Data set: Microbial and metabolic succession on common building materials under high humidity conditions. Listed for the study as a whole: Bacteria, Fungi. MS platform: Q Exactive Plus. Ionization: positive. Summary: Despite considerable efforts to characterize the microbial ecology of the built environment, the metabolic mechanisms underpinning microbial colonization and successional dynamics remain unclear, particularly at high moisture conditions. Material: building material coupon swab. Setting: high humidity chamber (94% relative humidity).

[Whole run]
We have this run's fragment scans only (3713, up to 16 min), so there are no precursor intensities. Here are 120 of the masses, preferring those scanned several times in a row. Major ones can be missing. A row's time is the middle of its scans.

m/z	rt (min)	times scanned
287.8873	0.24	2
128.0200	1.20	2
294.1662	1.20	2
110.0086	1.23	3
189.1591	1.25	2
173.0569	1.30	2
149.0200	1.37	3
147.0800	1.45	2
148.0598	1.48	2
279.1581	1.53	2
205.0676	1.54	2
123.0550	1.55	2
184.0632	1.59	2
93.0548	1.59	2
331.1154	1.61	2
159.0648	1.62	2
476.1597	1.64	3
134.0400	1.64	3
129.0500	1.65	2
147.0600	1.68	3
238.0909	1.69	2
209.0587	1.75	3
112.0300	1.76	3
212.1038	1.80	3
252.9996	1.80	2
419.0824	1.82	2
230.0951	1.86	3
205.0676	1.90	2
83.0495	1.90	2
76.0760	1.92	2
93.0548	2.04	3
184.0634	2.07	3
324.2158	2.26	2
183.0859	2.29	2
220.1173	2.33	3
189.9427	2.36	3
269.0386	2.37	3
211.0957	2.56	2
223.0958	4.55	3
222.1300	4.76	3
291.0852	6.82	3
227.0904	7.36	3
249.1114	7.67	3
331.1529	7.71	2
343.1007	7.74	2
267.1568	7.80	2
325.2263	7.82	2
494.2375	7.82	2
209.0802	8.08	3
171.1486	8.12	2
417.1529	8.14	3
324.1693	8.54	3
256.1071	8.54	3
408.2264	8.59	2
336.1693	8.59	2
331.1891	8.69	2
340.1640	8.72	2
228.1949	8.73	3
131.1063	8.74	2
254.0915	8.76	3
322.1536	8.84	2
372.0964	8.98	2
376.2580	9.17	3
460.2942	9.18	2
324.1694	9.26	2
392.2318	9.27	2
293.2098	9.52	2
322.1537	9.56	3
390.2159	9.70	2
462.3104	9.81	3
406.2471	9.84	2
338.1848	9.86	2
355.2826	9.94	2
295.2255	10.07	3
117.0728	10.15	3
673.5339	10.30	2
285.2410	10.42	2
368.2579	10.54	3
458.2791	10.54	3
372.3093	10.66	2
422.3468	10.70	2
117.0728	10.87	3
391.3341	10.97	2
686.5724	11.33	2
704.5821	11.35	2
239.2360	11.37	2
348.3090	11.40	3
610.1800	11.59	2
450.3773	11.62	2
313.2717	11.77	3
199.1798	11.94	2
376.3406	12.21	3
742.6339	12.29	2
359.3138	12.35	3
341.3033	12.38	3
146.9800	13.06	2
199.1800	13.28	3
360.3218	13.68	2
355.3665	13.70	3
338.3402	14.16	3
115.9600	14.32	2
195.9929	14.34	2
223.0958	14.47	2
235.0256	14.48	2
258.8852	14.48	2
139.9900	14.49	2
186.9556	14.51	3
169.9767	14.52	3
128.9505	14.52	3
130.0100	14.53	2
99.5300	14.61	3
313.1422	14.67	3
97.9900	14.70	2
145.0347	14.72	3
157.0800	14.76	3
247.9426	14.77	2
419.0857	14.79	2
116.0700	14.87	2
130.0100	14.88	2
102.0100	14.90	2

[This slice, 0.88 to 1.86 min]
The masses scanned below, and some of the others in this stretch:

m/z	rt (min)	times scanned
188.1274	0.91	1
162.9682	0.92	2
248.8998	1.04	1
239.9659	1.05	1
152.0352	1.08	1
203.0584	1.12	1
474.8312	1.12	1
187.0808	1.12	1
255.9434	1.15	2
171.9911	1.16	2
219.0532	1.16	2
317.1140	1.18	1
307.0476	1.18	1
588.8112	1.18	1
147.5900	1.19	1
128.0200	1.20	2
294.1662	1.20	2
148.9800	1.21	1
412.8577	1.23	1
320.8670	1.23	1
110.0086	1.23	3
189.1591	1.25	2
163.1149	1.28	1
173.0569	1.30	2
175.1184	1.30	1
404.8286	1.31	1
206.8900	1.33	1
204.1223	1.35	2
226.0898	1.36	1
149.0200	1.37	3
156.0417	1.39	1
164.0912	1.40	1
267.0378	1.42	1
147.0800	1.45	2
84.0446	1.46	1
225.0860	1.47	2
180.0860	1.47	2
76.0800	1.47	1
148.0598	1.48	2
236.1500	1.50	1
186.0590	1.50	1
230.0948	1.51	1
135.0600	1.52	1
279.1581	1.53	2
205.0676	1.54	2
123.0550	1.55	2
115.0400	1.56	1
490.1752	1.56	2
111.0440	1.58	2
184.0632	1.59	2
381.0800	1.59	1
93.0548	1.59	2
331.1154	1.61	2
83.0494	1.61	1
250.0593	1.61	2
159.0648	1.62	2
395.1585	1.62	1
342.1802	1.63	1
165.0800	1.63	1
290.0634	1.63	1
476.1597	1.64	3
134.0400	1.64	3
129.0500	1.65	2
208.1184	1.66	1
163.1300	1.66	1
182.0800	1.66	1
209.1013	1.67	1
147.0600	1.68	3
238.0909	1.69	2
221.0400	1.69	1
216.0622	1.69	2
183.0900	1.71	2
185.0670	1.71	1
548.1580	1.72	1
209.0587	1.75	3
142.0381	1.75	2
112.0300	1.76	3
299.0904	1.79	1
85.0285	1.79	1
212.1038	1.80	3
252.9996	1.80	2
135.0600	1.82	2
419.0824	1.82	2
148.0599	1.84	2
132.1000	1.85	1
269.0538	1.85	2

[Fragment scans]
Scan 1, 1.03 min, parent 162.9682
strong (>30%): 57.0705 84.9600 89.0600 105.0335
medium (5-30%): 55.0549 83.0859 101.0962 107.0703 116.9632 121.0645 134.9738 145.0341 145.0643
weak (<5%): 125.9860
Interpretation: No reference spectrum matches. Formula: undetermined.

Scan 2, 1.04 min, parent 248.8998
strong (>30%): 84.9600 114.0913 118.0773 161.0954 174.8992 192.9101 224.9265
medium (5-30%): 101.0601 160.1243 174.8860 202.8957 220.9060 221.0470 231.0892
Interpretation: Likely inorganic or metal-containing ion. This scan alone may not settle the call.

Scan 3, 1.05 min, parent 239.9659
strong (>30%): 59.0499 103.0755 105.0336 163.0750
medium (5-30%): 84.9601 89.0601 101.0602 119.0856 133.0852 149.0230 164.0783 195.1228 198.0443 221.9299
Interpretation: Likely inorganic or metal-containing ion. This scan alone may not settle the call.

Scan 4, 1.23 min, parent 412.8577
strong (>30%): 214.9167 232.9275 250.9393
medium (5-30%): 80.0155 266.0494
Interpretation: Likely inorganic or metal-containing ion.

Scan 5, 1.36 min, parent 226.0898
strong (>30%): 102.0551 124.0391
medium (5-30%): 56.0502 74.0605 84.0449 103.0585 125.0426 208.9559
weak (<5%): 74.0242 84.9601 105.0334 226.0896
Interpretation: Composition C10H13N2O4+; not identified further. Class: Carboxylic acids and derivatives. What was isolated is the M+1 isotope of that ion.

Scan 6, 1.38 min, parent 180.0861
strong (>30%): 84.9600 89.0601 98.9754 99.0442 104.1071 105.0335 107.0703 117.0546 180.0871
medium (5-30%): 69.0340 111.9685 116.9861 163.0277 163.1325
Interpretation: Composition C6H14NO5+; not identified further.
Fragment ions:
m/z 69.0340 C4H5O+
m/z 89.0601 C4H9O2+ loss of C2H5NO3
m/z 99.0442 C5H7O2+
m/z 107.0703 C4H11O3+ loss of C2H3NO2
m/z 117.0546 C5H9O3+ loss of CH5NO2
m/z 180.0871 precursor

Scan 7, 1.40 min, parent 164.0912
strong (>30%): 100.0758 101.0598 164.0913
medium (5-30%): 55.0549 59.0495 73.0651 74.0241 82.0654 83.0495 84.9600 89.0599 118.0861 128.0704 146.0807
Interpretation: Likely formula C6H13NO4 ([M+H]+, ion C6H14NO4+). Class: Carboxylic acids and derivatives.
Fragment ions:
m/z 55.0549 C4H7+ loss of C2H7NO4
m/z 59.0495 C3H7O+ loss of C3H7NO3
m/z 73.0651 C4H9O+ loss of C2H5NO3
m/z 74.0241 C2H4NO2+ loss of C4H10O2
m/z 82.0654 C5H8N+
m/z 83.0495 C5H7O+
m/z 89.0599 C4H9O2+ loss of C2H5NO2
m/z 100.0758 C5H10NO+ loss of CH2O2 + H2O
m/z 101.0598 C5H9O2+ loss of CH5NO2
m/z 118.0861 C5H12NO2+ loss of CH2O2
m/z 128.0704 C6H10NO2+ loss of 2 H2O
m/z 146.0807 C6H12NO3+ loss of H2O
m/z 164.0913 precursor

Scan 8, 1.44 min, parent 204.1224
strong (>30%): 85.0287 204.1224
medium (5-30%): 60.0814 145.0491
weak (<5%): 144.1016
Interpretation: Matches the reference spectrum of Acetylcarnitine. Formula C9H18NO4, ion [M]+, structure CC(=O)OC(CC(=O)O)C[N+](C)(C)C. Belongs to Lipids and lipid-like molecules > Fatty Acyls.
Fragment ions:
m/z 60.0814 C3H10N+ protonated trimethylamine
m/z 85.0287 C4H5O2+ acylcarnitine marker
m/z 144.1016 C7H14NO2+ loss of C2H4O2
m/z 145.0491 C6H9O4+ (*CC(CC(=O)O)OC(C)=O)
m/z 204.1224 precursor

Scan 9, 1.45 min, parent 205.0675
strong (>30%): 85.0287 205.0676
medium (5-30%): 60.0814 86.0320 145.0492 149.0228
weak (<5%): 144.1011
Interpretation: Mannitol, OCC(O)C(O)C(O)C(O)CO or a close isomer (C6H14O6, [M+Na]+). Class: Organooxygen compounds.
Fragment ions:
m/z 85.0287 C4H5O2+
m/z 145.0492 C6H9O4+
m/z 205.0676 precursor

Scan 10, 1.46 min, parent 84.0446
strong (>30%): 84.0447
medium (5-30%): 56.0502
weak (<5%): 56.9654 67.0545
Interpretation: Composition C4H6NO+; not identified further. May be an in-source fragment.
Fragment ions:
m/z 56.0502 C3H6N+ loss of CO
m/z 84.0447 precursor

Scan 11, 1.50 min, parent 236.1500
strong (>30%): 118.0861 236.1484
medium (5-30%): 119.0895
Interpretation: Likely formula C10H22NO5 ([M]+, ion C10H22NO5+). This scan alone may not settle the call.
Fragment ions:
m/z 118.0861 C5H12NO2+ loss of C5H10O3
m/z 236.1484 precursor
Possible structures for C10H22NO5 [M]+ (probability):
C[N+](C)(C)CC(=O)OCC(CO)(CO)CO (in silico) 14%
something else 86%

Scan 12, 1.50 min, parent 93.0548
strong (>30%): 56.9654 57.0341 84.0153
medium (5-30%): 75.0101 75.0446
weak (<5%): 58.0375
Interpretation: Composition C3H9O3+; not identified further. Another ion of the same compound would help confirm this.
Fragment ions:
m/z 57.0341 C3H5O+ loss of 2 H2O
m/z 75.0446 C3H7O2+ loss of H2O

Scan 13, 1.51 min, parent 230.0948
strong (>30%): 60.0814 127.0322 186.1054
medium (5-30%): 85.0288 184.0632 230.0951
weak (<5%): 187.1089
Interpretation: Composition C9H16N3O2S+; not identified further. Class: Carboxylic acids and derivatives.
Fragment ions:
m/z 60.0814 C3H10N+ loss of C6H6N2O2S
m/z 85.0288 C4H5O2+ loss of C5H11N3S
m/z 127.0322 C5H7N2S+ loss of C4H9NO2
m/z 186.1054 C8H16N3S+ loss of CO2
m/z 230.0951 precursor

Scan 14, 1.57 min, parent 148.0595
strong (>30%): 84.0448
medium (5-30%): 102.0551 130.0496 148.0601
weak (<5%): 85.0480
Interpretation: [M+H]+, C5H9NO4, NC(CCC(=O)O)C(=O)O, glutamic acid [level 2]. (Organic acids and derivatives / Carboxylic acids and derivatives).
Fragment ions:
m/z 84.0448 C4H6NO+ loss of CH2O2 + H2O
m/z 102.0551 C4H8NO2+ loss of CH2O2
m/z 130.0496 C5H8NO3+ loss of H2O
m/z 148.0601 precursor

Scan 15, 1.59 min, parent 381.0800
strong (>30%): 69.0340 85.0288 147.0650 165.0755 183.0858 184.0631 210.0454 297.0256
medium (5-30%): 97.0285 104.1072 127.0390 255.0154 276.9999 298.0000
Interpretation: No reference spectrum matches. Candidate ion formulas, none certain: C14H19N2NaO7P+ 0.11. Low-mass fragments fit 127.0390 C6H7O3+, 104.1072 C5H14NO+, 97.0285 C5H5O2+, 85.0288 C4H5O2+, 69.0340 C4H5O+. Commonly read as 104.1072 (choline), though other structures fit.

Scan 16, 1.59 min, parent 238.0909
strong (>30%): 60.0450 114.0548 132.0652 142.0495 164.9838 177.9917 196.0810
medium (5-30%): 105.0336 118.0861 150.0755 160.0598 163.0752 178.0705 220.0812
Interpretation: Likely formula C8H15NO7 ([M+H]+, ion C8H16NO7+).
Fragment ions:
m/z 60.0450 C2H6NO+ loss of C6H10O6
m/z 105.0336 C7H5O+
m/z 114.0548 C5H8NO2+ loss of C3H8O5
m/z 118.0861 C5H12NO2+ loss of C3H4O5
m/z 132.0652 C5H10NO3+ loss of C3H6O4
m/z 142.0495 C6H8NO3+
m/z 150.0755 C5H12NO4+ loss of C3H4O3
m/z 160.0598 C6H10NO4+ loss of C2H6O3
m/z 178.0705 C6H12NO5+ loss of C2H4O2
m/z 196.0810 C6H14NO6+ loss of C2H2O
m/z 220.0812 C8H14NO6+ loss of H2O
Possible structures for C8H15NO7 [M+H]+ (probability):
N-acetyl-glucosaminic acid, CC(=O)NC(C(=O)O)C(O)C(O)C(O)CO 18%
CC(=O)NC(CO)C(O)C(O)C(O)C(=O)O (in silico) 5%
something else 77%

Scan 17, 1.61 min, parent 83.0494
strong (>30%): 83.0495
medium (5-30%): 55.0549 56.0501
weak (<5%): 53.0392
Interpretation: Composition C5H7O+; not identified further.
Fragment ions:
m/z 53.0392 C4H5+ loss of CH2O
m/z 55.0549 C4H7+ loss of CO
m/z 83.0495 precursor

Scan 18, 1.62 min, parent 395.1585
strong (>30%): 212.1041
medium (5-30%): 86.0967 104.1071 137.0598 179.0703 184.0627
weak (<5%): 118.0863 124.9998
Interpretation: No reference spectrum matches. Formula: undetermined. Low-mass fragments fit 104.1071 C5H14NO+, 86.0967 C5H12N+.

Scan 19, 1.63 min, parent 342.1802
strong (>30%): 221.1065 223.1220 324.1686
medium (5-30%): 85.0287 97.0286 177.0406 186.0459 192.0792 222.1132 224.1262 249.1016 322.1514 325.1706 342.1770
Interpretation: Likely formula C19H23N3O3 ([M+H]+, ion C19H24N3O3+).
Fragment ions:
m/z 85.0287 C4H5O2+
m/z 97.0286 C5H5O2+
m/z 221.1065 C15H13N2+ loss of C4H11NO3
m/z 222.1132 C12H16NO3+ loss of C7H8N2
m/z 223.1220 C15H15N2+ loss of C4H9NO3
m/z 249.1016 C16H13N2O+
m/z 324.1686 C19H22N3O2+ loss of H2O
m/z 342.1770 precursor

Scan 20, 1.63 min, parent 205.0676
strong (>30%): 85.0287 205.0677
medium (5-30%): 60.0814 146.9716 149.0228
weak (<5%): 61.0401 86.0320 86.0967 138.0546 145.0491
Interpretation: [M+Na]+ of C6H14O6; probably Mannitol, OCC(O)C(O)C(O)C(O)CO or a near isomer. Class: Organooxygen compounds.
Fragment ions:
m/z 85.0287 C4H5O2+
m/z 205.0677 precursor

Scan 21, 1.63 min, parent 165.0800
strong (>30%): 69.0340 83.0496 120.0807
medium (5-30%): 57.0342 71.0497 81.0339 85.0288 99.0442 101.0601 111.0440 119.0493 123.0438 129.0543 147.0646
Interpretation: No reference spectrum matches. Formula: undetermined. Low-mass fragments fit 120.0807 C8H10N+, 111.0440 C6H7O2+, 99.0442 C5H7O2+, 71.0497 C4H7O+, 57.0342 C3H5O+. Commonly read as 120.0807 (phenylalanine immonium), though other structures fit.

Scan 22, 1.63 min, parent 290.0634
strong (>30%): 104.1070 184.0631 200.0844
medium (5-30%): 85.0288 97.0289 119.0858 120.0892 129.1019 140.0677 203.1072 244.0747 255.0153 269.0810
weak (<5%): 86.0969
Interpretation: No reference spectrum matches. Formula: undetermined. Low-mass fragments fit 104.1070 C5H14NO+, 97.0289 C5H5O2+, 85.0288 C4H5O2+. Commonly read as 104.1070 (choline), though other structures fit.

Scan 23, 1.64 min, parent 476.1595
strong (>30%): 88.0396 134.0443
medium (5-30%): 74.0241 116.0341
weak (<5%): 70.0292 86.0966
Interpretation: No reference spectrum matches. Formula: undetermined. Low-mass fragments fit 116.0341 C4H6NO3+, 88.0396 C3H6NO2+, 74.0241 C2H4NO2+.

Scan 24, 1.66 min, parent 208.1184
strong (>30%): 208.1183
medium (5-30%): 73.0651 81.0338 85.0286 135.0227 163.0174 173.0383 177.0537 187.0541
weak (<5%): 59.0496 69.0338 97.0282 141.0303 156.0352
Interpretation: Best ion formula, uncertain: C8H18NO5+. This scan alone may not settle the call.

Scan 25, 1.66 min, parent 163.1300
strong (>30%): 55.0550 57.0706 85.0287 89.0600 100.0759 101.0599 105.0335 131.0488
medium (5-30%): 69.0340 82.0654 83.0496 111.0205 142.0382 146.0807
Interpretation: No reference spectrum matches. Formula: undetermined. Low-mass fragments fit 89.0600 C4H9O2+. Commonly read as 89.0600 (polyethylene glycol unit), though other structures fit.

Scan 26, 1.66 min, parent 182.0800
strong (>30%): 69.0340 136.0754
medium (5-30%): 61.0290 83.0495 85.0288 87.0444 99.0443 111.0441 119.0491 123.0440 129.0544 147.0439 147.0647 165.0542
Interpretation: [M+H]+ of C9H11NO3, probably Tyrosine, NC(Cc1ccc(O)cc1)C(=O)O.
Fragment ions:
m/z 61.0290 C2H5O2+ loss of C7H7NO
m/z 69.0340 C4H5O+ loss of C5H7NO2
m/z 83.0495 C5H7O+ loss of C4H5NO2
m/z 85.0288 C4H5O2+ loss of C5H7NO
m/z 87.0444 C4H7O2+ loss of C5H5NO
m/z 99.0443 C5H7O2+ loss of C4H5NO
m/z 111.0441 C6H7O2+ loss of C3H5NO
m/z 119.0491 C8H7O+ loss of CH5NO2
m/z 123.0440 C7H7O2+ loss of C2H5NO
m/z 129.0544 C6H9O3+ loss of C3H3N
m/z 136.0754 C8H10NO+ tyrosine immonium
m/z 147.0439 C9H7O2+ loss of H2O + NH3
m/z 165.0542 C9H9O3+ loss of NH3
Possible structures for C9H11NO3 [M+H]+ (probability):
Tyrosine, NC(Cc1ccc(O)cc1)C(=O)O 88%
something else 12%

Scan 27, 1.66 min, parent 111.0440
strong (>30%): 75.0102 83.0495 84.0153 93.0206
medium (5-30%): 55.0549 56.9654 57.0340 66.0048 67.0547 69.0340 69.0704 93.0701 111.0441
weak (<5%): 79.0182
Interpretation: Composition C6H7O2+; not identified further. May be an in-source fragment. Much of the strong signal is not assigned to this ion.

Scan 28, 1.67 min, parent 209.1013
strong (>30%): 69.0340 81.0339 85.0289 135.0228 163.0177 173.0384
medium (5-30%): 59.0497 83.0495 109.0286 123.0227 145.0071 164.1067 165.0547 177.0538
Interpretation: Likely formula C8H16O6 ([M+H]+, ion C8H17O6+).

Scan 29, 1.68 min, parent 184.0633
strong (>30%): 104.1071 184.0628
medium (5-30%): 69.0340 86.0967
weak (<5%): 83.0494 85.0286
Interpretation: Best ion formula, uncertain: C5H14NO4S+. Class: Organic sulfuric acids and derivatives.
Fragment ions:
m/z 69.0340 C4H5O+
m/z 86.0967 C5H12N+ loss of H2O4S
m/z 104.1071 C5H14NO+ loss of SO3
m/z 184.0628 precursor

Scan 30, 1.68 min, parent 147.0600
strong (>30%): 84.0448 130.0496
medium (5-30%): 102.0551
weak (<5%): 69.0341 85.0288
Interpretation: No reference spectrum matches. Formula: undetermined. Low-mass fragments fit 84.0448 C4H6NO+. Commonly read as 84.0448 (glutamate or glutamine fragment), though other structures fit.

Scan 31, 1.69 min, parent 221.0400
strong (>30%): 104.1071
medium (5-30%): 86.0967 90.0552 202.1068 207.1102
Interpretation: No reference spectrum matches. Formula: undetermined. Low-mass fragments fit 90.0552 C3H8NO2+.

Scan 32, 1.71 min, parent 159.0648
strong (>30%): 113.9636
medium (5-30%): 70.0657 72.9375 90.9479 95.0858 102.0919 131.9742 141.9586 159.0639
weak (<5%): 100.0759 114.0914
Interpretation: Likely inorganic or metal-containing ion.

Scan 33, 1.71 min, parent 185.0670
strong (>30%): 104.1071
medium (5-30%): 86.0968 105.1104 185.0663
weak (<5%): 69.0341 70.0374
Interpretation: [M+H]+ of C5H13NO4S, probably choline sulfate, C[N+](C)(C)CCOS(=O)(=O)[O-]. What was isolated is the M+1 isotope of that ion.

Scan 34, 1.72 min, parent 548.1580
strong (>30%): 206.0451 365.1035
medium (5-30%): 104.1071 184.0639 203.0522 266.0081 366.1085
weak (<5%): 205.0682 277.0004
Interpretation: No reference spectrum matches. Candidate ion formulas, none certain: C26H30NO10S+ 0.08. Low-mass fragments fit 104.1071 C5H14NO+.

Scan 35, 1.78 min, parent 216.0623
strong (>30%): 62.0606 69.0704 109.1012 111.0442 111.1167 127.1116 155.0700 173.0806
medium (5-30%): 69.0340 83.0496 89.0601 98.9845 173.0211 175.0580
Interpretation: [M+H]+ of C5H14NO6P; best candidate, uncertain: glycerol-3-phosphoethanolamine, NCCOP(=O)(O)OCC(O)CO.
Fragment ions:
m/z 62.0606 C2H8NO+ loss of C3H7O5P
m/z 69.0340 C4H5O+
m/z 69.0704 C5H9+
m/z 83.0496 C5H7O+
m/z 89.0601 C4H9O2+ loss of CH6NO4P
m/z 98.9845 H4O4P+ loss of C5H11NO2
m/z 173.0211 C3H10O6P+ loss of C2H5N
Possible structures for C5H14NO6P [M+H]+ (probability):
glycerol-3-phosphoethanolamine, NCCOP(=O)(O)OCC(O)CO 68%
something else 32%

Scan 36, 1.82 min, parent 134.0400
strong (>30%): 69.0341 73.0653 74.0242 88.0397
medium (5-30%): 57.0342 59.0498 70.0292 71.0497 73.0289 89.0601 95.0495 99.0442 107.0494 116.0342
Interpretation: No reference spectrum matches. Formula: undetermined. Low-mass fragments fit 89.0601 C4H9O2+, 73.0653 C4H9O+, 73.0289 C3H5O2+, 71.0497 C4H7O+, 70.0292 C3H4NO+, 59.0498 C3H7O+, 57.0342 C3H5O+. Commonly read as 89.0601 (polyethylene glycol unit), though other structures fit.

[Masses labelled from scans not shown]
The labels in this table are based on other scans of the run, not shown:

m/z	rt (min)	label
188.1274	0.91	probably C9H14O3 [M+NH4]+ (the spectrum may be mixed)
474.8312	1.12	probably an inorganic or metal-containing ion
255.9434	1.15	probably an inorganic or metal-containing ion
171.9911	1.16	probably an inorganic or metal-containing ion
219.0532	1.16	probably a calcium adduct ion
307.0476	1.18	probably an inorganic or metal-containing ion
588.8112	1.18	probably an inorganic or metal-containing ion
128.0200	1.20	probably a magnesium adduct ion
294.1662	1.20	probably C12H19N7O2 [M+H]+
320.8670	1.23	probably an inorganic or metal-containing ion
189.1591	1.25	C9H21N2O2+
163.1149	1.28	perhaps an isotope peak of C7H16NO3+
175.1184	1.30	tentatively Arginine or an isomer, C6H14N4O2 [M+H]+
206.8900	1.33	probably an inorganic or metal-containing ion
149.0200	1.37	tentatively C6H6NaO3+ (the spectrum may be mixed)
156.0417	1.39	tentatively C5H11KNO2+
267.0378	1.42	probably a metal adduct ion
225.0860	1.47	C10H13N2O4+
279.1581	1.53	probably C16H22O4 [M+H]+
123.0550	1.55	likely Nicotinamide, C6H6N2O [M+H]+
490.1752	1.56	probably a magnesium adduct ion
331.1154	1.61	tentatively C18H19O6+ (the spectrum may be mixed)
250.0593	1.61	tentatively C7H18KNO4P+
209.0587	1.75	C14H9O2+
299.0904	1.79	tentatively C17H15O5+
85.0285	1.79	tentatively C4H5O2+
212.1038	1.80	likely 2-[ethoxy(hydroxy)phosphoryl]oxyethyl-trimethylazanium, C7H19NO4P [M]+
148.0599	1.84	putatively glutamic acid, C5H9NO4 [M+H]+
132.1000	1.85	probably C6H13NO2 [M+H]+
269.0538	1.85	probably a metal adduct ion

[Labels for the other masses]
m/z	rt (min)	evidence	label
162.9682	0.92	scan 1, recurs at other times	unlabelled (perhaps background, or a peak's tail)
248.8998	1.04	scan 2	probably an inorganic or metal-containing ion
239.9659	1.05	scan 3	probably an inorganic or metal-containing ion
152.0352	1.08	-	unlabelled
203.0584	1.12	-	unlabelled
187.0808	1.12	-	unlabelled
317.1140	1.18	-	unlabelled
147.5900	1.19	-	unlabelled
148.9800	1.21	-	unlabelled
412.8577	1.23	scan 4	probably an inorganic or metal-containing ion
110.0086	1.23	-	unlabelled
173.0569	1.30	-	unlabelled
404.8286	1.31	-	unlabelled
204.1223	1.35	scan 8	putatively Acetylcarnitine, C9H18NO4 [M]+
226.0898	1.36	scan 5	perhaps an isotope peak of C10H13N2O4+
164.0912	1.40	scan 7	probably C6H13NO4 [M+H]+
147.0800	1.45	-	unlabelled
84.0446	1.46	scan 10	C4H6NO+
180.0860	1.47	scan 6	C6H14NO5+
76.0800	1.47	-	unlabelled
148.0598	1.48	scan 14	putatively glutamic acid, C5H9NO4 [M+H]+
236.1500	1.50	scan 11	probably C10H22NO5 [M]+
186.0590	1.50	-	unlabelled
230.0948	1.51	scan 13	C9H16N3O2S+
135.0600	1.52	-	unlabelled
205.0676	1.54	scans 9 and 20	Mannitol or an isomer, C6H14O6 [M+Na]+
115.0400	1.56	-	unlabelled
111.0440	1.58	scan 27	probably C6H7O2+ (the spectrum may be mixed)
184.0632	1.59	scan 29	tentatively C5H14NO4S+
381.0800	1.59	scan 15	unlabelled
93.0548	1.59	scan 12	probably C3H9O3+
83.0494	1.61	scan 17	C5H7O+
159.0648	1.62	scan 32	probably an inorganic or metal-containing ion
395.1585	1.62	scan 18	unlabelled
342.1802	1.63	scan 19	probably C19H23N3O3 [M+H]+
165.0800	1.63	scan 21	unlabelled
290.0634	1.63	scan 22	unlabelled
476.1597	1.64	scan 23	unlabelled
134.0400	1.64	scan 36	unlabelled
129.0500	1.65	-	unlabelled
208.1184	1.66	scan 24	tentatively C8H18NO5+
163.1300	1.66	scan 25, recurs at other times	unlabelled (perhaps background, or a peak's tail)
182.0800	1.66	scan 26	likely Tyrosine, C9H11NO3 [M+H]+
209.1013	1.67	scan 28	probably C8H16O6 [M+H]+
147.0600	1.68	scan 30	unlabelled
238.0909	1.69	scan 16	probably C8H15NO7 [M+H]+
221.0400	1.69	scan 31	unlabelled
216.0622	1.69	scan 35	tentatively glycerol-3-phosphoethanolamine, C5H14NO6P [M+H]+
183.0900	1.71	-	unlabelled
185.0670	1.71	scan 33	perhaps an isotope peak of C5H14NO4S+
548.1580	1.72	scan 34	unlabelled
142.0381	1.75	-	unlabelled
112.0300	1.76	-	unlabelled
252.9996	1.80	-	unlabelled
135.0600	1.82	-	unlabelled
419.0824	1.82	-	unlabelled